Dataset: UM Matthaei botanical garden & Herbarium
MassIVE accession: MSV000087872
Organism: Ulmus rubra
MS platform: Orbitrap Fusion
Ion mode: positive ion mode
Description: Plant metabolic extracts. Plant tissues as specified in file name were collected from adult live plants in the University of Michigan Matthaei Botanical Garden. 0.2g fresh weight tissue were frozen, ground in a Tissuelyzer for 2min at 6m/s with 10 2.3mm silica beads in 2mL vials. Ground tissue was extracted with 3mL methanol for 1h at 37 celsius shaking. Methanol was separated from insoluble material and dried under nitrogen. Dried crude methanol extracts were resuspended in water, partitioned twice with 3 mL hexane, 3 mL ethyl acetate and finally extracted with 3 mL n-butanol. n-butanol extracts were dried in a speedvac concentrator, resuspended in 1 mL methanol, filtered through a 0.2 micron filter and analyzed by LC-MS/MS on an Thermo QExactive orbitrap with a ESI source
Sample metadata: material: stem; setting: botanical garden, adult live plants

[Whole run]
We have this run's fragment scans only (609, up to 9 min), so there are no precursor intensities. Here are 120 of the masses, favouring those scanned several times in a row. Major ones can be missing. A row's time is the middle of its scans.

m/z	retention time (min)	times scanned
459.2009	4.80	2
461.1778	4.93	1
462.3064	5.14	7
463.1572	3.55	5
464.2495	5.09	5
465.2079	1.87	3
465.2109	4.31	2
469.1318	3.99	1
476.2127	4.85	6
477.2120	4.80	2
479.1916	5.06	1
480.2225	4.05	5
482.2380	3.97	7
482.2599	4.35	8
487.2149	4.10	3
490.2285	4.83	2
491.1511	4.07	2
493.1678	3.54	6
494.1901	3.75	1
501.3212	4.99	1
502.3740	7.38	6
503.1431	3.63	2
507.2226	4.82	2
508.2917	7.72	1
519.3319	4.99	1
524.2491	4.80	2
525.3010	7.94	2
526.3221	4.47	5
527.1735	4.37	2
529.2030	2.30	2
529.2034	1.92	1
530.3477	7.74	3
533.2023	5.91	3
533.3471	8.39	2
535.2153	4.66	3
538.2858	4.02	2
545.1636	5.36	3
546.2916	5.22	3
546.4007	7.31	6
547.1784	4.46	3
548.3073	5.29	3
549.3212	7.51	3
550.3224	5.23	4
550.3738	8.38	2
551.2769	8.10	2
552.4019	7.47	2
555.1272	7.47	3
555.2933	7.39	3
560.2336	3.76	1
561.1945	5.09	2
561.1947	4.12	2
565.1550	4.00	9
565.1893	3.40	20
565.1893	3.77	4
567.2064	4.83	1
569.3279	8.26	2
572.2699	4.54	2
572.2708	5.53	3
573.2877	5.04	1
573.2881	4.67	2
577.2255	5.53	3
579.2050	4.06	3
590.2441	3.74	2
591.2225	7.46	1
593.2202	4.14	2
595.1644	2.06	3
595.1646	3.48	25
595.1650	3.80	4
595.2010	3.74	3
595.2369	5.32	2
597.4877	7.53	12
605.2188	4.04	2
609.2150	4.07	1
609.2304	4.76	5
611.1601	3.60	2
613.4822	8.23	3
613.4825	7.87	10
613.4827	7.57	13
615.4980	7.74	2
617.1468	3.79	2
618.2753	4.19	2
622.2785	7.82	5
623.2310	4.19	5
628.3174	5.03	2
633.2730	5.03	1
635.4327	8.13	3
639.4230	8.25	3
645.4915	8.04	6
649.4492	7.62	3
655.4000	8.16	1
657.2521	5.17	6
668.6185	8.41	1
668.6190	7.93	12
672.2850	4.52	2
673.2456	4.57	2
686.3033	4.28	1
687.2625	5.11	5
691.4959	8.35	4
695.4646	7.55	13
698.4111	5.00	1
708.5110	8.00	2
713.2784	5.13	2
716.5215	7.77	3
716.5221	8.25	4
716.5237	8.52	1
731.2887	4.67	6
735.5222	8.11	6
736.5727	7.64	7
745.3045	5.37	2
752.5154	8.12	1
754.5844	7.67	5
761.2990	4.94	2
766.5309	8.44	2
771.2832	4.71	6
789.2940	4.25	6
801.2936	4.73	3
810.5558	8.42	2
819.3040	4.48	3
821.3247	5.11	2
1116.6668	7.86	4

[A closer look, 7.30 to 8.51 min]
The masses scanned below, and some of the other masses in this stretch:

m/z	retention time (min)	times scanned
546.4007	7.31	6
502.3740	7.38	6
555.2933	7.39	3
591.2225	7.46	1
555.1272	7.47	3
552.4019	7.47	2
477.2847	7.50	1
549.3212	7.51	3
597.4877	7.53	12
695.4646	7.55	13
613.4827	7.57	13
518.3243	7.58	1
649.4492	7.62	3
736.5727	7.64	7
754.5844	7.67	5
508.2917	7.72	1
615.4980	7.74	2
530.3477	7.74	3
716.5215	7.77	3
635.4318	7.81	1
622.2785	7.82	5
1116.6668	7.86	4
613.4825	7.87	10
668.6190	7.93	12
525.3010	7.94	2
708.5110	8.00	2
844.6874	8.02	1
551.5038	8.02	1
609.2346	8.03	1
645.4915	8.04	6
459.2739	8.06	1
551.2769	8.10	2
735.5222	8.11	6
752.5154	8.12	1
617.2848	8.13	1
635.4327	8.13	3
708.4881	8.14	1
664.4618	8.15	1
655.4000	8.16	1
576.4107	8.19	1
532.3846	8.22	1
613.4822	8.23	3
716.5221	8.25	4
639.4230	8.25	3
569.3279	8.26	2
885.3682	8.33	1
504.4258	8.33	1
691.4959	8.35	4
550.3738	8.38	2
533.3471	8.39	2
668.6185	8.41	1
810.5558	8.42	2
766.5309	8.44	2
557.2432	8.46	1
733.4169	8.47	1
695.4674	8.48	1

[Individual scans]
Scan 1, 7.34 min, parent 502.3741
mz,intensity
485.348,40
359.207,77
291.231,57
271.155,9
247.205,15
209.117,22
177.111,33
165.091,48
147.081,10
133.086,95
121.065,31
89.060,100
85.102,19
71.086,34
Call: C27H52NO7+; most likely C27H48O7 as [M+NH4]+. No structure assigned. Class: Benzene and substituted derivatives.
Possible structures for C27H48O7 [M+NH4]+ (probability): CCCCCCC(C)(C)c1ccc(OCCOCCOCCOCCOCCOCCO)cc1: 0.21 | CCCCCCCCCc1ccc(OCCOCCOCCOCCOCCOCCO)cc1: 0.14 | not listed: 0.65
Annotated peaks: 71.086: C5H11+ | 85.102: C6H13+ | 121.065: C8H9O+ | 147.081: C10H11O+ | 165.091: C10H13O2+ | 209.117: C12H17O3+ | 247.205: C17H27O+ | 271.155: C14H23O5+ | 359.207: C18H31O7+ | 485.348: C27H49O7+

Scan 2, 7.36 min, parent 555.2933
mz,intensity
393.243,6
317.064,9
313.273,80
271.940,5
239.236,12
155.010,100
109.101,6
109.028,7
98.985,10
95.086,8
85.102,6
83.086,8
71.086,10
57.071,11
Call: Probably LPI 16:0, C25H49O12P, as [M+H-H2O]+.
Annotated peaks: 57.071: C4H9+ | 71.086: C5H11+ | 83.086: C6H11+ | 85.102: C6H13+ | 95.086: C7H11+ | 98.985: H4O4P+ | 109.028: C6H5O2+ | 109.101: C8H13+ | 155.010: C3H8O5P+ | 239.236: C16H31O+ | 313.273: C19H37O3+ | 317.064: C9H18O10P+

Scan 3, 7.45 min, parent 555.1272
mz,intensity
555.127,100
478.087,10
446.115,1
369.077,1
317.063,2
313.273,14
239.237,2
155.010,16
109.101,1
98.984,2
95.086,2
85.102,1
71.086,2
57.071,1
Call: Fragments with one fitting formula: 109.101 C8H13+, 95.086 C7H11+, 85.102 C6H13+, 71.086 C5H11+, 57.071 C4H9+.

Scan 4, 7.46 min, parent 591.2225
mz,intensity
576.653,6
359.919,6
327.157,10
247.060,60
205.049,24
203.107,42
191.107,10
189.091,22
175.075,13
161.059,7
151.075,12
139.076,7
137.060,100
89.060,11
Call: Formula candidates: C33H35O10+ 0.63. The first would be C33H34O10 as [M+H]+. Assuming C33H35O10+: fragments: 247.060 C13H11O5+, 205.049 C11H9O4+, 203.107 C13H15O2+, 191.107 C12H15O2+, 189.091 C12H13O2+, 175.075 C11H11O2+, 161.059 C10H9O2+, 151.075 C9H11O2+, 139.076 C8H11O2+, 137.060 C8H9O2+, 89.060 C4H9O2+.

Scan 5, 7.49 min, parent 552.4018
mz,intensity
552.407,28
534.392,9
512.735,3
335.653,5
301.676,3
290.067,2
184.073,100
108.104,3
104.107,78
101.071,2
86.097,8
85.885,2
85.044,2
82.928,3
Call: Lipid: LPC 20:0 (C28H58NO7P, [M+H]+).
Annotated peaks: 86.097: C5H12N+ | 104.107: C5H14NO+ | 184.073: C5H15NO4P+ | 534.392: C28H57NO6P+ | 552.407: C28H59NO7P+ (precursor)

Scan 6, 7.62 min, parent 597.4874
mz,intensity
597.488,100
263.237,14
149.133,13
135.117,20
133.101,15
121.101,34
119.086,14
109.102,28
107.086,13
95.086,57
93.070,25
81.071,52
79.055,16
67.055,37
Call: Tentative composition C39H65O4+.
Annotated peaks: 67.055: C5H7+ | 79.055: C6H7+ | 81.071: C6H9+ | 93.070: C7H9+ | 95.086: C7H11+ | 107.086: C8H11+ | 109.102: C8H13+ | 119.086: C9H11+ | 121.101: C9H13+ | 133.101: C10H13+ | 135.117: C10H15+ | 149.133: C11H17+ | 263.237: C18H31O+ | 597.488: C39H65O4+ (precursor)

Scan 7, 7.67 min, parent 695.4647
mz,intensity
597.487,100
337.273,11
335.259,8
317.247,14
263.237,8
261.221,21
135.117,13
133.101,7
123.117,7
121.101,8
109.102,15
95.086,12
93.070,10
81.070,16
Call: C39H68O8P+; most likely C39H67O8P as [M+H]+. No structure assigned. Class: Glycerophospholipids.
Annotated peaks: 81.070: C6H9+ | 93.070: C7H9+ | 95.086: C7H11+ | 109.102: C8H13+ | 121.101: C9H13+ | 123.117: C9H15+ | 133.101: C10H13+ | 135.117: C10H15+ | 261.221: C18H29O+ | 263.237: C18H31O+ | 317.247: C21H33O2+ | 335.259: C21H35O3+ | 337.273: C21H37O3+ | 597.487: C39H65O4+

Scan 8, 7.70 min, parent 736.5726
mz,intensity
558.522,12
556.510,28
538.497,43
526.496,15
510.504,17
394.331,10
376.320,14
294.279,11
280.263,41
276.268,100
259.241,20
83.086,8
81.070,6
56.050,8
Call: C43H78NO8+; most likely C43H77NO8 as [M+H]+. No structure assigned.
Annotated peaks: 56.050: C3H6N+ | 81.070: C6H9+ | 83.086: C6H11+ | 259.241: C19H31+ | 276.268: C19H34N+ | 280.263: C18H34NO+ | 294.279: C19H36NO+ | 376.320: C24H42NO2+ | 394.331: C24H44NO3+ | 510.504: C36H64N+ | 538.497: C37H64NO+ | 556.510: C37H66NO2+

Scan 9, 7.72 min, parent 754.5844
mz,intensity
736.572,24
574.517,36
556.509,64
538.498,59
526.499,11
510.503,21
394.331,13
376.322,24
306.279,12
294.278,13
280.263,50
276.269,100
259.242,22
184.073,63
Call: Mass differences fit H2O to 736.572.

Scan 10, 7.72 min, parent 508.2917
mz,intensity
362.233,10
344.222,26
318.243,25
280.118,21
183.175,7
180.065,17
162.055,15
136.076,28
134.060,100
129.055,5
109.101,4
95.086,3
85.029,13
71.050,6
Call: C27H42NO8+; most likely C27H41NO8 as [M+H]+. No structure assigned.
Possible structures for C27H41NO8 [M+H]+ (probability): CCCCCCCCCCCC(=O)NC(=Cc1ccc(OC2OC(C)C(O)C(O)C2O)cc1)C(=O)O (in silico): 0.19 | not listed: 0.81
Annotated peaks: 71.050: C4H7O+ | 85.029: C4H5O2+ | 129.055: C6H9O3+ | 134.060: C8H8NO+ | 136.076: C8H10NO+ | 162.055: C9H8NO2+ | 180.065: C9H10NO3+ | 183.175: C12H23O+ | 280.118: C14H18NO5+ | 318.243: C20H32NO2+ | 344.222: C21H30NO3+ | 362.233: C21H32NO4+

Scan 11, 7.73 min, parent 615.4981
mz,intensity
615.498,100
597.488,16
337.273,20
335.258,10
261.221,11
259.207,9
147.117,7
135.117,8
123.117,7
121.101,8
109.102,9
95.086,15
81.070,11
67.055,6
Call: C39H67O5+; most likely C39H66O5 as [M+H]+. No structure assigned. Class: Glycerolipids.
Annotated peaks: 67.055: C5H7+ | 81.070: C6H9+ | 95.086: C7H11+ | 109.102: C8H13+ | 121.101: C9H13+ | 123.117: C9H15+ | 135.117: C10H15+ | 147.117: C11H15+ | 259.207: C18H27O+ | 261.221: C18H29O+ | 335.258: C21H35O3+ | 337.273: C21H37O3+ | 597.488: C39H65O4+ | 615.498: C39H67O5+ (precursor)

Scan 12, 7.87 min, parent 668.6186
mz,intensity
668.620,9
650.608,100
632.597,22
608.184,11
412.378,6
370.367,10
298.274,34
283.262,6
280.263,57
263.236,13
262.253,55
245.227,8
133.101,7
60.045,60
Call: C41H82NO5+; most likely C41H81NO5 as [M+H]+. No structure assigned.
Annotated peaks: 60.045: C2H6NO+ | 133.101: C10H13+ | 245.227: C18H29+ | 262.253: C18H32N+ | 280.263: C18H34NO+ | 283.262: C18H35O2+ | 298.274: C18H36NO2+ | 370.367: C23H48NO2+ | 412.378: C25H50NO3+ | 632.597: C41H78NO3+ | 650.608: C41H80NO4+ | 668.620: C41H82NO5+ (precursor)

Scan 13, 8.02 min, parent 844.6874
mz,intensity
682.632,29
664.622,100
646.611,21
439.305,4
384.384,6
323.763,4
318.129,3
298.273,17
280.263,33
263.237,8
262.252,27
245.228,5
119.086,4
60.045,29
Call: C48H94NO10+; most likely C48H93NO10 as [M+H]+. No structure assigned. Class: Sphingolipids.
Annotated peaks: 60.045: C2H6NO+ | 262.252: C18H32N+ | 263.237: C18H31O+ | 280.263: C18H34NO+ | 298.273: C18H36NO2+ | 384.384: C24H50NO2+ | 439.305: C25H43O6+ | 646.611: C42H80NO3+ | 664.622: C42H82NO4+ | 682.632: C42H84NO5+

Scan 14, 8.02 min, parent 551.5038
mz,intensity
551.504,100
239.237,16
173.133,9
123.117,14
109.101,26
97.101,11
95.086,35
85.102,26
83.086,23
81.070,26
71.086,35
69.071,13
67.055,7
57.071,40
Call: Ion formula C35H67O4+; adduct and structure open. Class: Glycerolipids.
Annotated peaks: 57.071: C4H9+ | 67.055: C5H7+ | 69.071: C5H9+ | 71.086: C5H11+ | 81.070: C6H9+ | 83.086: C6H11+ | 85.102: C6H13+ | 95.086: C7H11+ | 97.101: C7H13+ | 109.101: C8H13+ | 123.117: C9H15+ | 173.133: C13H17+ | 239.237: C16H31O+ | 551.504: C35H67O4+ (precursor)

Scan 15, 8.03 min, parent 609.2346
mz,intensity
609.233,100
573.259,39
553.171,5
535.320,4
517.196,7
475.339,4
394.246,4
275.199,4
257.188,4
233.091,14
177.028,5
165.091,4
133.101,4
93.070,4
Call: Mass differences fit HCl to 573.259, C4H8 to 553.171. Fragments with one fitting formula: 133.101 C10H13+, 93.070 C7H9+.

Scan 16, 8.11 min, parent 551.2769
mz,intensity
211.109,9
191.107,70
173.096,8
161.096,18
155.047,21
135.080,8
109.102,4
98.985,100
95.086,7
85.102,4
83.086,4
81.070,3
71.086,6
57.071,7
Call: Ion formula C29H44O8P+; adduct and structure open.
Annotated peaks: 57.071: C4H9+ | 71.086: C5H11+ | 83.086: C6H11+ | 85.102: C6H13+ | 95.086: C7H11+ | 98.985: H4O4P+ | 109.102: C8H13+ | 135.080: C9H11O+ | 155.047: C4H12O4P+ | 161.096: C11H13O+ | 173.096: C12H13O+ | 191.107: C12H15O2+ | 211.109: C8H20O4P+

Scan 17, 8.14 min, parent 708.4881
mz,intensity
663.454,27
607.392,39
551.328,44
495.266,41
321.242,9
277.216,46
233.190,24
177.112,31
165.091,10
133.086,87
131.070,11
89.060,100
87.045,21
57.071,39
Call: Ion formula C36H70NO12+; adduct and structure open.
Annotated peaks: 57.071: C4H9+ | 87.045: C4H7O2+ | 89.060: C4H9O2+ | 131.070: C6H11O3+ | 133.086: C6H13O3+ | 165.091: C10H13O2+ | 177.112: C8H17O4+ | 233.190: C16H25O+ | 277.216: C18H29O2+ | 321.242: C20H33O3+

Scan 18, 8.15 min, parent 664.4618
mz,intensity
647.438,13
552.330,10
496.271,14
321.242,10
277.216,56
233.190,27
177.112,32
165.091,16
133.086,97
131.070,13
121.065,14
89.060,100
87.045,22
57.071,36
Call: Level 3: related to the [M+NH4]+ ion of Nonoxynol-9, CCCCCCCCCc1ccc(OCCOCCOCCOCCOCCOCCOCCOCCOCCO)cc1, with +CH2O (+30.0106 Da). (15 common, 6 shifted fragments) That gives C34H62O11 ([M+NH4]+). Treat the relationship as a lead only.
Annotated peaks: 57.071: C4H9+ | 87.045: C4H7O2+ | 89.060: C4H9O2+ | 121.065: C8H9O+ | 131.070: C6H11O3+ | 133.086: C6H13O3+ | 165.091: C10H13O2+ | 177.112: C8H17O4+ | 277.216: C18H29O2+ | 321.242: C20H33O3+ | 647.438: C34H63O11+

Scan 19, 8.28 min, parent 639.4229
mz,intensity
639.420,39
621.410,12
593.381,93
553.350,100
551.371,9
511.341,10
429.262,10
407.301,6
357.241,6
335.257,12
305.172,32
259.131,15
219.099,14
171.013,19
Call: Mass differences fit C2H6O to 593.381.

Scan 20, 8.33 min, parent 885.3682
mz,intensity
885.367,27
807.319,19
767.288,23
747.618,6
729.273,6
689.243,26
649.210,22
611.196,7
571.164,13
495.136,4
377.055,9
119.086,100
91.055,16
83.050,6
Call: Tentatively CC(C)(c1ccccc1)c1ccc(OP2(=O)OCC3(CO2)COP(=O)(Oc2ccc(C(C)(C)c4ccccc4)cc2C(C)(C)c2ccccc2)OC3)c(C(C)(C)c2ccccc2)c1 (C53H58O8P2, [M+H]+).
Possible structures for C53H58O8P2 [M+H]+ (probability): CC(C)(c1ccccc1)c1ccc(OP2(=O)OCC3(CO2)COP(=O)(Oc2ccc(C(C)(C)c4ccccc4)cc2C(C)(C)c2ccccc2)OC3)c(C(C)(C)c2ccccc2)c1: 0.69 | not listed: 0.31
Annotated peaks: 83.050: C5H7O+ | 91.055: C7H7+ | 119.086: C9H11+ | 377.055: C14H19O8P2+ | 571.164: C29H33O8P2+ | 649.210: C35H39O8P2+ | 729.273: C41H47O8P2+ | 807.319: C47H53O8P2+ | 885.367: C53H59O8P2+ (precursor)

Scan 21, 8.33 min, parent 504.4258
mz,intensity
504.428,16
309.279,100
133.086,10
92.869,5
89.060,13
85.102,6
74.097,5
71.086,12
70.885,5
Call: Formula candidates: C28H58NO6+ 0.31. Fragments with one fitting formula: 133.086 C6H13O3+, 89.060 C4H9O2+, 85.102 C6H13+, 74.097 C4H12N+, 71.086 C5H11+.

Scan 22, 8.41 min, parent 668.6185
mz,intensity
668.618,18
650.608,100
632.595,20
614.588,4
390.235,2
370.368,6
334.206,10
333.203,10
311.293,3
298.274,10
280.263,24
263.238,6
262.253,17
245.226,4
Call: C41H82NO5+; most likely C41H81NO5 as [M+H]+. No structure assigned.
Annotated peaks: 245.226: C18H29+ | 262.253: C18H32N+ | 263.238: C18H31O+ | 280.263: C18H34NO+ | 298.274: C18H36NO2+ | 370.368: C23H48NO2+ | 614.588: C41H76NO2+ | 632.595: C41H78NO3+ | 650.608: C41H80NO4+ | 668.618: C41H82NO5+ (precursor)

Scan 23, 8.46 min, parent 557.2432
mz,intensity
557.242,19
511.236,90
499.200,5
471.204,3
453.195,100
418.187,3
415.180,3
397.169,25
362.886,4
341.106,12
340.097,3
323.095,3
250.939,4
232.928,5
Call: Formula candidates: C27H41O10S+ 0.09.

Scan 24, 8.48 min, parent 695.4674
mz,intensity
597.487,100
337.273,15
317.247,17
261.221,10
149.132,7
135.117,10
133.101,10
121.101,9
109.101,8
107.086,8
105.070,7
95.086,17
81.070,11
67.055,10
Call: C39H68O8P+; most likely C39H67O8P as [M+H]+. No structure assigned. Class: Glycerophospholipids.
Annotated peaks: 67.055: C5H7+ | 81.070: C6H9+ | 95.086: C7H11+ | 105.070: C8H9+ | 107.086: C8H11+ | 109.101: C8H13+ | 121.101: C9H13+ | 133.101: C10H13+ | 135.117: C10H15+ | 149.132: C11H17+ | 261.221: C18H29O+ | 317.247: C21H33O2+ | 337.273: C21H37O3+ | 597.487: C39H65O4+

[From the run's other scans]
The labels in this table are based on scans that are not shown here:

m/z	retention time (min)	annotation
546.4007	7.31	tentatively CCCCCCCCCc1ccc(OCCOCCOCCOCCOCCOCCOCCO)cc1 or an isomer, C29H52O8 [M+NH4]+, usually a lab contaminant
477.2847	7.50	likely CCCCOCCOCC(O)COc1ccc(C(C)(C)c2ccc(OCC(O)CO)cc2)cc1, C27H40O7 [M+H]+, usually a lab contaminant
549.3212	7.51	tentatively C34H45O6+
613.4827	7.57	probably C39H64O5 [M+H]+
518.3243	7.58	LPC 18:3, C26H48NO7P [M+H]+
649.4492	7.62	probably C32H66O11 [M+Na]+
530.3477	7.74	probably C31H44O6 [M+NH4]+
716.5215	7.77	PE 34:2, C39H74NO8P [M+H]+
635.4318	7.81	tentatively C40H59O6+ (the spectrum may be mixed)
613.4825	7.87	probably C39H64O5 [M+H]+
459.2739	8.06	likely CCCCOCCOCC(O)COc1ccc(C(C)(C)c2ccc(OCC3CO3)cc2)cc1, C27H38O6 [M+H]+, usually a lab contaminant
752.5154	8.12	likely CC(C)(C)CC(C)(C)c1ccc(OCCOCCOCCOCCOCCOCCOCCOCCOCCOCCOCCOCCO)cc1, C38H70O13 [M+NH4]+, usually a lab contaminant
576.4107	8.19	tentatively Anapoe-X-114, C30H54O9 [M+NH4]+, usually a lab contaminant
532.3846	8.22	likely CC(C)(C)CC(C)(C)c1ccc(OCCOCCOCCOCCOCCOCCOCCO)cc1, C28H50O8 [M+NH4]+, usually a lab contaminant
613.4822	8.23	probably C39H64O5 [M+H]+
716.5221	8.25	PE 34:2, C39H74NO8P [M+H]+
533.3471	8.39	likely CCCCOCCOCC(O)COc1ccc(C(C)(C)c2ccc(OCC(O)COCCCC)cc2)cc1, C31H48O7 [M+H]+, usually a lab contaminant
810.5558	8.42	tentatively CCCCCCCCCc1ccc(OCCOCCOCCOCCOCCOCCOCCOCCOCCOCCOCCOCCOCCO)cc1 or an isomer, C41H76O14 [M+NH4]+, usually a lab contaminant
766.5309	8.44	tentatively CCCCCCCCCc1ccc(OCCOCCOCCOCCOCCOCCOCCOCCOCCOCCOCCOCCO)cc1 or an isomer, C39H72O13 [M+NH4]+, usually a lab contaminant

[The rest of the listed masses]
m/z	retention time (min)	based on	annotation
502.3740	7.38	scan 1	probably C27H48O7 [M+NH4]+
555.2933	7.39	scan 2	likely LPI 16:0, C25H49O12P [M+H-H2O]+
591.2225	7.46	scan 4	unlabelled
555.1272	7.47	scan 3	unlabelled
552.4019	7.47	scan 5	LPC 20:0, C28H58NO7P [M+H]+
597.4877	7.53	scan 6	tentatively C39H65O4+
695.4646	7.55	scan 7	probably C39H67O8P [M+H]+
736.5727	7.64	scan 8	probably C43H77NO8 [M+H]+
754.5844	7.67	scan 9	unlabelled
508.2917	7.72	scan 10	probably C27H41NO8 [M+H]+
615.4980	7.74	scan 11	probably C39H66O5 [M+H]+
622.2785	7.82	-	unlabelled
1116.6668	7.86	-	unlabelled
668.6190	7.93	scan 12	probably C41H81NO5 [M+H]+
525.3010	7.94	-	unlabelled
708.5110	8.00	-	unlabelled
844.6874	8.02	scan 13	probably C48H93NO10 [M+H]+
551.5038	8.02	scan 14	C35H67O4+
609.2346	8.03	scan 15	unlabelled
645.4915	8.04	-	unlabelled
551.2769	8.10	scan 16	C29H44O8P+
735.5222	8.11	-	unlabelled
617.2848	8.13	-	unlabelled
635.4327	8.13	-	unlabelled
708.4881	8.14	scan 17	C36H70NO12+, in a PEG-type series, so probably a contaminant
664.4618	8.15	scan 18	probably C34H62O11 [M+NH4]+, in a PEG-type series, so probably a contaminant
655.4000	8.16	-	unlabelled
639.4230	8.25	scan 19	unlabelled
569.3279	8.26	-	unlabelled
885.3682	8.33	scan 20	tentatively CC(C)(c1ccccc1)c1ccc(OP2(=O)OCC3(CO2)COP(=O)(Oc2ccc(C(C)(C)c4ccccc4)cc2C(C)(C)c2ccccc2)OC3)c(C(C)(C)c2ccccc2)c1, C53H58O8P2 [M+H]+, usually a lab contaminant
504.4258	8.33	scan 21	unlabelled
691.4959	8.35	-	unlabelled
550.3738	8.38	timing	probably [M+NH4]+ of the molecule that gives 533.3471 (C31H48O7), usually a lab contaminant
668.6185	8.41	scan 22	probably C41H81NO5 [M+H]+
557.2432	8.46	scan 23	unlabelled
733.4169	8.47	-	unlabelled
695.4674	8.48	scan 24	probably C39H67O8P [M+H]+

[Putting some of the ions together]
- At 8.39 min, 2 masses probably come from one molecule, likely CCCCOCCOCC(O)COc1ccc(C(C)(C)c2ccc(OCC(O)COCCCC)cc2)cc1 (C31H48O7), usually a lab contaminant: 533.3471 [M+H]+ and 550.3738 [M+NH4]+.